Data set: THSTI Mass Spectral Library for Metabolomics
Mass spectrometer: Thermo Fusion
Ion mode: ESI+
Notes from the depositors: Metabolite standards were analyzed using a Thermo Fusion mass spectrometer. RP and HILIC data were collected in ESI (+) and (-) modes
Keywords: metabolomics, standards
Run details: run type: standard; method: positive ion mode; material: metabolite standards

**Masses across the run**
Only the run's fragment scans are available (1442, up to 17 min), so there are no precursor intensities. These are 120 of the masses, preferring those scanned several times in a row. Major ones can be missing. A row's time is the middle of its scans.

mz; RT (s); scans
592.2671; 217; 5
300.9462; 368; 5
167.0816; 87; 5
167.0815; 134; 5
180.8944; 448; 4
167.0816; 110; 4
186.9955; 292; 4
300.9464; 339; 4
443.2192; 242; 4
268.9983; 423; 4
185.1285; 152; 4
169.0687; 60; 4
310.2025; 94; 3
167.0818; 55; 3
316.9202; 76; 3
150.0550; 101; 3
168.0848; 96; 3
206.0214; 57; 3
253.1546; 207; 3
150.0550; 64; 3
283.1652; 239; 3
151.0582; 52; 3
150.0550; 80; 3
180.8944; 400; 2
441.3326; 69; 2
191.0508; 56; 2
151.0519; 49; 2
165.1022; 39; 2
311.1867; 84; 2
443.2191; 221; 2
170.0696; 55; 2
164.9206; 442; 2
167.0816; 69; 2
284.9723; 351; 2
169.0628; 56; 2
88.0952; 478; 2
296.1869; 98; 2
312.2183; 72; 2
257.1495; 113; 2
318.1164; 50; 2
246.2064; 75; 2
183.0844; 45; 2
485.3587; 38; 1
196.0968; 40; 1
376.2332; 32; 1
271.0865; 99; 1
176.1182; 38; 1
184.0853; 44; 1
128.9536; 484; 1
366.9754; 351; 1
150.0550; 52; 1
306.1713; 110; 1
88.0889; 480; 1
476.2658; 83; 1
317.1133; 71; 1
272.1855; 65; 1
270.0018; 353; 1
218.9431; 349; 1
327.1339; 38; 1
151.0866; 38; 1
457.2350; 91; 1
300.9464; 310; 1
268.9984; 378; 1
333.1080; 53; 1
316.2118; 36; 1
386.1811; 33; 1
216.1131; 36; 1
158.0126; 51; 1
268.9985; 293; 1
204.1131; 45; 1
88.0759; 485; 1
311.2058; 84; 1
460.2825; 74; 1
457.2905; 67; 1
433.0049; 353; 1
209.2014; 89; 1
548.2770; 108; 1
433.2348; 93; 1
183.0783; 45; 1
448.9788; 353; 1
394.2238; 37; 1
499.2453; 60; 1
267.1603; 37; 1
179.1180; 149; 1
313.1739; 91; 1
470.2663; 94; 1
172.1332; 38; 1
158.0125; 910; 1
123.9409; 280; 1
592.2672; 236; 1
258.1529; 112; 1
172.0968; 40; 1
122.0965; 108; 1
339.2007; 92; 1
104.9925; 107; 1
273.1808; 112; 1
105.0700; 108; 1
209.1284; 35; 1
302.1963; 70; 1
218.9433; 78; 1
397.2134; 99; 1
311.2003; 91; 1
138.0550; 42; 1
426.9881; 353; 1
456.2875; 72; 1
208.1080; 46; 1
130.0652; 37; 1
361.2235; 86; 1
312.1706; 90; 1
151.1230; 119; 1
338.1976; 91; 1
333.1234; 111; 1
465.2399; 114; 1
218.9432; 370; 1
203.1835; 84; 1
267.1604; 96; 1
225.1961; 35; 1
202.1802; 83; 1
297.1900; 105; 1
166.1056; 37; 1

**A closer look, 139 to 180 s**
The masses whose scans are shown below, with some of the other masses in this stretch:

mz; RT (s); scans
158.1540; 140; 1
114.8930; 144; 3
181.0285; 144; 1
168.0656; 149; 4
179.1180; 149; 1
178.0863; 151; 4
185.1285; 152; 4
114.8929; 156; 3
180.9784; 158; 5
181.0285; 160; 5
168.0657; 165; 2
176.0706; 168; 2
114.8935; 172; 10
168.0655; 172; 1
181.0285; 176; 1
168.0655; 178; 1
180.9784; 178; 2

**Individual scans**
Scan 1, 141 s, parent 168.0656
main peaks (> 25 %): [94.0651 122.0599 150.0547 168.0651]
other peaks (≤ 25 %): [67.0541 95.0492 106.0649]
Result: C8H10NO3+; most likely C8H9NO3 as [M+H]+. No structure assigned. Confidence 1.00. Likely class: Pyridines and derivatives.
Assigned peaks: m/z 67.0541 C5H7+ (loss of C3H3NO3); m/z 94.0651 C6H8N+ (loss of C2H2O3); m/z 95.0492 C6H7O+ (loss of C2H3NO2); m/z 106.0649 C7H8N+ (loss of CH2O3); m/z 122.0599 C7H8NO+ (loss of CH2O2); m/z 150.0547 C8H8NO2+ (loss of H2O); m/z 168.0651 C8H10NO3+ precursor
Chance of each structure for C8H9NO3 [M+H]+: 0.15 Pyridoxal, Cc1ncc(CO)c(C=O)c1O; 0.85 none of these

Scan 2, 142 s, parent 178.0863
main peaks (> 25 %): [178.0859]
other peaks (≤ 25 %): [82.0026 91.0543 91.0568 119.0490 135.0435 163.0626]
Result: Composition C10H12NO2+; not identified further. Confidence 0.99.
Assigned peaks: m/z 91.0543 C7H7+ (loss of C3H5NO2); m/z 119.0490 C8H7O+ (loss of C2H5NO); m/z 135.0435 C8H7O2+ (loss of C2H5N); m/z 163.0626 C9H9NO2+•; m/z 178.0859 C10H12NO2+ precursor

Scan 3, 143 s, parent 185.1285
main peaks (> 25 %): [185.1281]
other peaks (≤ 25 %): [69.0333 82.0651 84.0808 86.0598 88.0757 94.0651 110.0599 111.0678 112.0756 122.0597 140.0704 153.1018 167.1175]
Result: Composition C9H17N2O2+; not identified further. Confidence 1.00.
Assigned peaks: m/z 69.0333 C4H5O+ (loss of C5H12N2O); m/z 82.0651 C5H8N+ (loss of C4H9NO2); m/z 84.0808 C5H10N+ (loss of C4H7NO2); m/z 86.0598 C4H8NO+ (loss of C5H9NO); m/z 88.0757 C4H10NO+ (loss of C5H7NO); m/z 94.0651 C6H8N+ (loss of C3H9NO2); m/z 110.0599 C6H8NO+ (loss of C3H9NO); m/z 112.0756 C6H10NO+ (loss of C3H7NO); m/z 122.0597 C7H8NO+; m/z 140.0704 C7H10NO2+ (loss of C2H7N); m/z 153.1018 C8H13N2O+ (loss of CH4O); m/z 167.1175 C9H15N2O+ (loss of H2O); m/z 185.1281 C9H17N2O2+ precursor

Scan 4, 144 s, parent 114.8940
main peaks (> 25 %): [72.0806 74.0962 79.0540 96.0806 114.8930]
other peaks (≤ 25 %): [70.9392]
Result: Formula: undetermined. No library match.

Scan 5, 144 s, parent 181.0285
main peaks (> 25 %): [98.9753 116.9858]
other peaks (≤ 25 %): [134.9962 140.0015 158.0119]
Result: Probably not a sample metabolite as such: calcium adduct ion, CaC6H9N2O2+. Confidence 0.89.

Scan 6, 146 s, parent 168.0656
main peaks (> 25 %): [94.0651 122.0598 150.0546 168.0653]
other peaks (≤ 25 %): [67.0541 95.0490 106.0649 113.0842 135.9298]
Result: C8H10NO3+; most likely C8H9NO3 as [M+H]+. No structure assigned. Confidence 0.99. Likely class: Pyridines and derivatives.
Assigned peaks: m/z 67.0541 C5H7+ (loss of C3H3NO3); m/z 94.0651 C6H8N+ (loss of C2H2O3); m/z 95.0490 C6H7O+ (loss of C2H3NO2); m/z 106.0649 C7H8N+ (loss of CH2O3); m/z 122.0598 C7H8NO+ (loss of CH2O2); m/z 150.0546 C8H8NO2+ (loss of H2O); m/z 168.0653 C8H10NO3+ precursor
Chance of each structure for C8H9NO3 [M+H]+: 0.15 Pyridoxal, Cc1ncc(CO)c(C=O)c1O; 0.85 none of these

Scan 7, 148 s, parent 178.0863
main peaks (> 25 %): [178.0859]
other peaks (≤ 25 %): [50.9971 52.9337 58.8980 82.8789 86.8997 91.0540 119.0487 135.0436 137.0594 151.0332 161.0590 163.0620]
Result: Composition C10H12NO2+; not identified further. Confidence 0.97.
Assigned peaks: m/z 91.0540 C7H7+ (loss of C3H5NO2); m/z 119.0487 C8H7O+ (loss of C2H5NO); m/z 135.0436 C8H7O2+ (loss of C2H5N); m/z 137.0594 C8H9O2+ (loss of C2H3N); m/z 161.0590 C10H9O2+ (loss of NH3); m/z 163.0620 C9H9NO2+•; m/z 178.0859 C10H12NO2+ precursor

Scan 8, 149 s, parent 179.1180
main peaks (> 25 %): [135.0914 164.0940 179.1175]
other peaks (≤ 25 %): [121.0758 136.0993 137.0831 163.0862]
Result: Composition C10H15N2O+; not identified further. Confidence 0.95.
Assigned peaks: m/z 121.0758 C7H9N2+ (loss of C3H6O); m/z 135.0914 C8H11N2+ (loss of C2H4O); m/z 136.0993 C8H12N2+•; m/z 164.0940 C9H12N2O+•; m/z 179.1175 C10H15N2O+ precursor

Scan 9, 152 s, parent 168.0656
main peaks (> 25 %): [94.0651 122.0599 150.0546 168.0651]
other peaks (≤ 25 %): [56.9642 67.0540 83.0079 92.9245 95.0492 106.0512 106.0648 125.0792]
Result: C8H10NO3+; most likely C8H9NO3 as [M+H]+. No structure assigned. Confidence 0.99. Likely class: Pyridines and derivatives.
Assigned peaks: m/z 67.0540 C5H7+ (loss of C3H3NO3); m/z 94.0651 C6H8N+ (loss of C2H2O3); m/z 95.0492 C6H7O+ (loss of C2H3NO2); m/z 106.0648 C7H8N+ (loss of CH2O3); m/z 122.0599 C7H8NO+ (loss of CH2O2); m/z 150.0546 C8H8NO2+ (loss of H2O); m/z 168.0651 C8H10NO3+ precursor
Chance of each structure for C8H9NO3 [M+H]+: 0.15 Pyridoxal, Cc1ncc(CO)c(C=O)c1O; 0.85 none of these

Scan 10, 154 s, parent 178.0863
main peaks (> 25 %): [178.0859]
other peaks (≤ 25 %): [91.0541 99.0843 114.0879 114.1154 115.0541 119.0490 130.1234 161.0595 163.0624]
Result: Composition C10H12NO2+; not identified further. Confidence 1.00.
Assigned peaks: m/z 91.0541 C7H7+ (loss of C3H5NO2); m/z 115.0541 C9H7+ (loss of CH5NO2); m/z 119.0490 C8H7O+ (loss of C2H5NO); m/z 161.0595 C10H9O2+ (loss of NH3); m/z 163.0624 C9H9NO2+•; m/z 178.0859 C10H12NO2+ precursor
Chance of each structure: 0.26 N-Acetyldopamine, CC(=O)NCCc1ccc(O)c(O)c1 as [M+H-H2O]+; 0.04 Cc1ccccc1C(=O)CC(N)=O as [M+H]+; 0.70 none of these

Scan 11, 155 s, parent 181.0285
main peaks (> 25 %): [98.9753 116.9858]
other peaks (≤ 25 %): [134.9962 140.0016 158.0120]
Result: Probably not a sample metabolite as such: calcium adduct ion, CaC6H9N2O2+. Confidence 0.89.

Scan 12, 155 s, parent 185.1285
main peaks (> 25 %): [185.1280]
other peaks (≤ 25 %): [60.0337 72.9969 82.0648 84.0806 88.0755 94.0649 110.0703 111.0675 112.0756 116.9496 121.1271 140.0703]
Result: C9H17N2O2+; most likely C9H16N2O2 as [M+H]+. No structure assigned. Confidence 0.83.
Assigned peaks: m/z 82.0648 C5H8N+ (loss of C4H9NO2); m/z 84.0806 C5H10N+ (loss of C4H7NO2); m/z 88.0755 C4H10NO+ (loss of C5H7NO); m/z 94.0649 C6H8N+ (loss of C3H9NO2); m/z 112.0756 C6H10NO+ (loss of C3H7NO); m/z 140.0703 C7H10NO2+ (loss of C2H7N); m/z 185.1280 C9H17N2O2+ precursor

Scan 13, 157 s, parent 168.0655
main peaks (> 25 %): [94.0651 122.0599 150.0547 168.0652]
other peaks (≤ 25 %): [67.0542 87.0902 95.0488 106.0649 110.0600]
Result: C8H10NO3+; most likely C8H9NO3 as [M+H]+. No structure assigned. Confidence 1.00. Likely class: Pyridines and derivatives.
Assigned peaks: m/z 67.0542 C5H7+ (loss of C3H3NO3); m/z 94.0651 C6H8N+ (loss of C2H2O3); m/z 95.0488 C6H7O+ (loss of C2H3NO2); m/z 106.0649 C7H8N+ (loss of CH2O3); m/z 122.0599 C7H8NO+ (loss of CH2O2); m/z 150.0547 C8H8NO2+ (loss of H2O); m/z 168.0652 C8H10NO3+ precursor
Chance of each structure for C8H9NO3 [M+H]+: 0.15 Pyridoxal, Cc1ncc(CO)c(C=O)c1O; 0.85 none of these

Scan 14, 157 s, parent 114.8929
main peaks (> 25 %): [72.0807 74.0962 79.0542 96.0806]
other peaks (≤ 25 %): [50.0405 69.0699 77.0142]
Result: Formula: undetermined. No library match.

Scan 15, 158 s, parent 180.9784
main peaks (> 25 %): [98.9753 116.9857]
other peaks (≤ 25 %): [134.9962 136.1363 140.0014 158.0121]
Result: Reads as inorganic or metal-containing ion. Confidence 0.80.

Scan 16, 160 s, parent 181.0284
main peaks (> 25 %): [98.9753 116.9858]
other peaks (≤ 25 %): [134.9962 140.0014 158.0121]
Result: Probably not a sample metabolite as such: calcium adduct ion, CaC6H9N2O2+. Confidence 0.89.

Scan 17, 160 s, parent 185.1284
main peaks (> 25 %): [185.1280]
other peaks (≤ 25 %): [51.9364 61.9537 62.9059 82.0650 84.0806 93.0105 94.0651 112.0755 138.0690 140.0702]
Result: C9H17N2O2+; most likely C9H16N2O2 as [M+H]+. No structure assigned. Confidence 0.82.
Assigned peaks: m/z 82.0650 C5H8N+ (loss of C4H9NO2); m/z 84.0806 C5H10N+ (loss of C4H7NO2); m/z 94.0651 C6H8N+ (loss of C3H9NO2); m/z 112.0755 C6H10NO+ (loss of C3H7NO); m/z 140.0702 C7H10NO2+ (loss of C2H7N); m/z 185.1280 C9H17N2O2+ precursor

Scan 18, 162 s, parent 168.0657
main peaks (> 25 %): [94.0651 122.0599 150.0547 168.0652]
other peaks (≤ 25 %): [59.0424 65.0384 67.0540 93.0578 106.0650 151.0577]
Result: C8H10NO3+; most likely C8H9NO3 as [M+H]+. No structure assigned. Confidence 0.99. Likely class: Pyridines and derivatives.
Assigned peaks: m/z 65.0384 C5H5+ (loss of C3H5NO3); m/z 67.0540 C5H7+ (loss of C3H3NO3); m/z 94.0651 C6H8N+ (loss of C2H2O3); m/z 106.0650 C7H8N+ (loss of CH2O3); m/z 122.0599 C7H8NO+ (loss of CH2O2); m/z 150.0547 C8H8NO2+ (loss of H2O); m/z 168.0652 C8H10NO3+ precursor
Chance of each structure for C8H9NO3 [M+H]+: 0.15 Pyridoxal, Cc1ncc(CO)c(C=O)c1O; 0.85 none of these

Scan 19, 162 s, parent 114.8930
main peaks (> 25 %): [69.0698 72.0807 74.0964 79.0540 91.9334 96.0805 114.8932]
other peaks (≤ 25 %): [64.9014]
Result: Formula: undetermined. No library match.

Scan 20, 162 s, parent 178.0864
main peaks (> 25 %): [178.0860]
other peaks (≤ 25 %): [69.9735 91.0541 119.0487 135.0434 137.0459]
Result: Composition C10H12NO2+; not identified further. Confidence 1.00.
Assigned peaks: m/z 91.0541 C7H7+ (loss of C3H5NO2); m/z 119.0487 C8H7O+ (loss of C2H5NO); m/z 135.0434 C8H7O2+ (loss of C2H5N); m/z 178.0860 C10H12NO2+ precursor

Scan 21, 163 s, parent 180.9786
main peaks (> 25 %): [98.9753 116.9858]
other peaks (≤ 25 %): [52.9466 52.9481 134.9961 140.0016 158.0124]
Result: Reads as inorganic or metal-containing ion. Confidence 0.80.

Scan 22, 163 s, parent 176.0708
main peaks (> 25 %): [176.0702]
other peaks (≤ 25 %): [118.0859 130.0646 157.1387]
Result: C10H10NO2+; most likely C10H9NO2 as [M+H]+. No structure assigned.

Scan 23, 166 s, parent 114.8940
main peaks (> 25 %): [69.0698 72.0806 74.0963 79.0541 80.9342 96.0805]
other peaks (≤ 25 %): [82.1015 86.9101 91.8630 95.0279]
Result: Formula: undetermined. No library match.

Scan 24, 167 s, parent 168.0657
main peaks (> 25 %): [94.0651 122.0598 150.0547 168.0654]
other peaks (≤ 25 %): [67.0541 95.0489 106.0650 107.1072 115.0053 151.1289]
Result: C8H10NO3+; most likely C8H9NO3 as [M+H]+. No structure assigned. Confidence 0.99. Likely class: Pyridines and derivatives.
Assigned peaks: m/z 67.0541 C5H7+ (loss of C3H3NO3); m/z 94.0651 C6H8N+ (loss of C2H2O3); m/z 95.0489 C6H7O+ (loss of C2H3NO2); m/z 106.0650 C7H8N+ (loss of CH2O3); m/z 122.0598 C7H8NO+ (loss of CH2O2); m/z 150.0547 C8H8NO2+ (loss of H2O); m/z 168.0654 C8H10NO3+ precursor
Chance of each structure for C8H9NO3 [M+H]+: 0.15 Pyridoxal, Cc1ncc(CO)c(C=O)c1O; 0.85 none of these

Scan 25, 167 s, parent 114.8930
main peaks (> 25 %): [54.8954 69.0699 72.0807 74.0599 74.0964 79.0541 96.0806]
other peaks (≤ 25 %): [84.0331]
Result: Formula: undetermined. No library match.

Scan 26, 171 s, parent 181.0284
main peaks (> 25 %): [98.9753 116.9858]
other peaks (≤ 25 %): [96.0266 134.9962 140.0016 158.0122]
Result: Probably not a sample metabolite as such: calcium adduct ion, CaC6H9N2O2+. Confidence 0.89.

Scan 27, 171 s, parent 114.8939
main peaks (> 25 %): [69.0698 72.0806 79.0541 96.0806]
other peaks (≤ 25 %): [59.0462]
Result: Formula: undetermined. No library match.

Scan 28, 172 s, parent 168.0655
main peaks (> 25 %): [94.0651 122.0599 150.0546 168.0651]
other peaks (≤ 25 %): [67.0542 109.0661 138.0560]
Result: C8H10NO3+; most likely C8H9NO3 as [M+H]+. No structure assigned. Confidence 0.99. Likely class: Pyridines and derivatives.
Assigned peaks: m/z 67.0542 C5H7+ (loss of C3H3NO3); m/z 94.0651 C6H8N+ (loss of C2H2O3); m/z 122.0599 C7H8NO+ (loss of CH2O2); m/z 138.0560 C7H8NO2+ (loss of CH2O); m/z 150.0546 C8H8NO2+ (loss of H2O); m/z 168.0651 C8H10NO3+ precursor
Chance of each structure for C8H9NO3 [M+H]+: 0.15 Pyridoxal, Cc1ncc(CO)c(C=O)c1O; 0.85 none of these

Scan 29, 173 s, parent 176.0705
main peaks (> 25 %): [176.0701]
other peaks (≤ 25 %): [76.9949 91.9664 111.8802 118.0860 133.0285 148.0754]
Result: Ion formula probably C10H10NO2+.

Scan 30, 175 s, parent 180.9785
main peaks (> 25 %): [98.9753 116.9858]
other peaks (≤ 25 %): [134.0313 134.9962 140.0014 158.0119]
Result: Reads as inorganic or metal-containing ion. Confidence 0.80.

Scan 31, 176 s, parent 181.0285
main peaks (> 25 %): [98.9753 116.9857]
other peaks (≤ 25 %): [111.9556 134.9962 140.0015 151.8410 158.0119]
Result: Probably not a sample metabolite as such: calcium adduct ion, CaC6H9N2O2+. Confidence 0.89.

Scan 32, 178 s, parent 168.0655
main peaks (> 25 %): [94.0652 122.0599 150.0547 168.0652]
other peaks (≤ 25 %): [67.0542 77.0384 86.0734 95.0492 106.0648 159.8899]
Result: C8H10NO3+; most likely C8H9NO3 as [M+H]+. No structure assigned. Confidence 0.99. Likely class: Pyridines and derivatives.
Assigned peaks: m/z 67.0542 C5H7+ (loss of C3H3NO3); m/z 77.0384 C6H5+ (loss of C2H5NO3); m/z 94.0652 C6H8N+ (loss of C2H2O3); m/z 95.0492 C6H7O+ (loss of C2H3NO2); m/z 106.0648 C7H8N+ (loss of CH2O3); m/z 122.0599 C7H8NO+ (loss of CH2O2); m/z 150.0547 C8H8NO2+ (loss of H2O); m/z 168.0652 C8H10NO3+ precursor
Chance of each structure for C8H9NO3 [M+H]+: 0.15 Pyridoxal, Cc1ncc(CO)c(C=O)c1O; 0.85 none of these

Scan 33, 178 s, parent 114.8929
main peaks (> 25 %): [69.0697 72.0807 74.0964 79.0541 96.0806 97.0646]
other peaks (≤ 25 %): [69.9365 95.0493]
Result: Formula: undetermined. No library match.

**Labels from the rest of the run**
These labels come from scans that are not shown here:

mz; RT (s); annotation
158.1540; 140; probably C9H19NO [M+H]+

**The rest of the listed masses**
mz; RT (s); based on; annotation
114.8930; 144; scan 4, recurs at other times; no label (perhaps background, or a peak's tail)
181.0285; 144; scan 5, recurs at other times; probably a calcium adduct ion (perhaps background, or a peak's tail)
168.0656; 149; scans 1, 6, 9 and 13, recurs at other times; probably C8H9NO3 [M+H]+ (perhaps background, or a peak's tail)
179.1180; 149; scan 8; C10H15N2O+
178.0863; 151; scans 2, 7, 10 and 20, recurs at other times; C10H12NO2+ (perhaps background, or a peak's tail)
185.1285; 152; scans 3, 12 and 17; probably C9H16N2O2 [M+H]+
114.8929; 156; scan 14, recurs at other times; no label (perhaps background, or a peak's tail)
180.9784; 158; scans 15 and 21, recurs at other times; probably an inorganic or metal-containing ion (perhaps background, or a peak's tail)
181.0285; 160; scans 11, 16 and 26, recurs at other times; probably a calcium adduct ion (perhaps background, or a peak's tail)
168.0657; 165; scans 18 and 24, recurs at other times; probably C8H9NO3 [M+H]+ (perhaps background, or a peak's tail)
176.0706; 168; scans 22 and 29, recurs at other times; probably C10H9NO2 [M+H]+ (perhaps background, or a peak's tail)
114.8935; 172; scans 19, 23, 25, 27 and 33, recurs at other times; no label (perhaps background, or a peak's tail)
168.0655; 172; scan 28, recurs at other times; probably C8H9NO3 [M+H]+ (perhaps background, or a peak's tail)
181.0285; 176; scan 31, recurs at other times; probably a calcium adduct ion (perhaps background, or a peak's tail)
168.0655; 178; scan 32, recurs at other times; probably C8H9NO3 [M+H]+ (perhaps background, or a peak's tail)
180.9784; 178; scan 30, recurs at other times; probably an inorganic or metal-containing ion (perhaps background, or a peak's tail)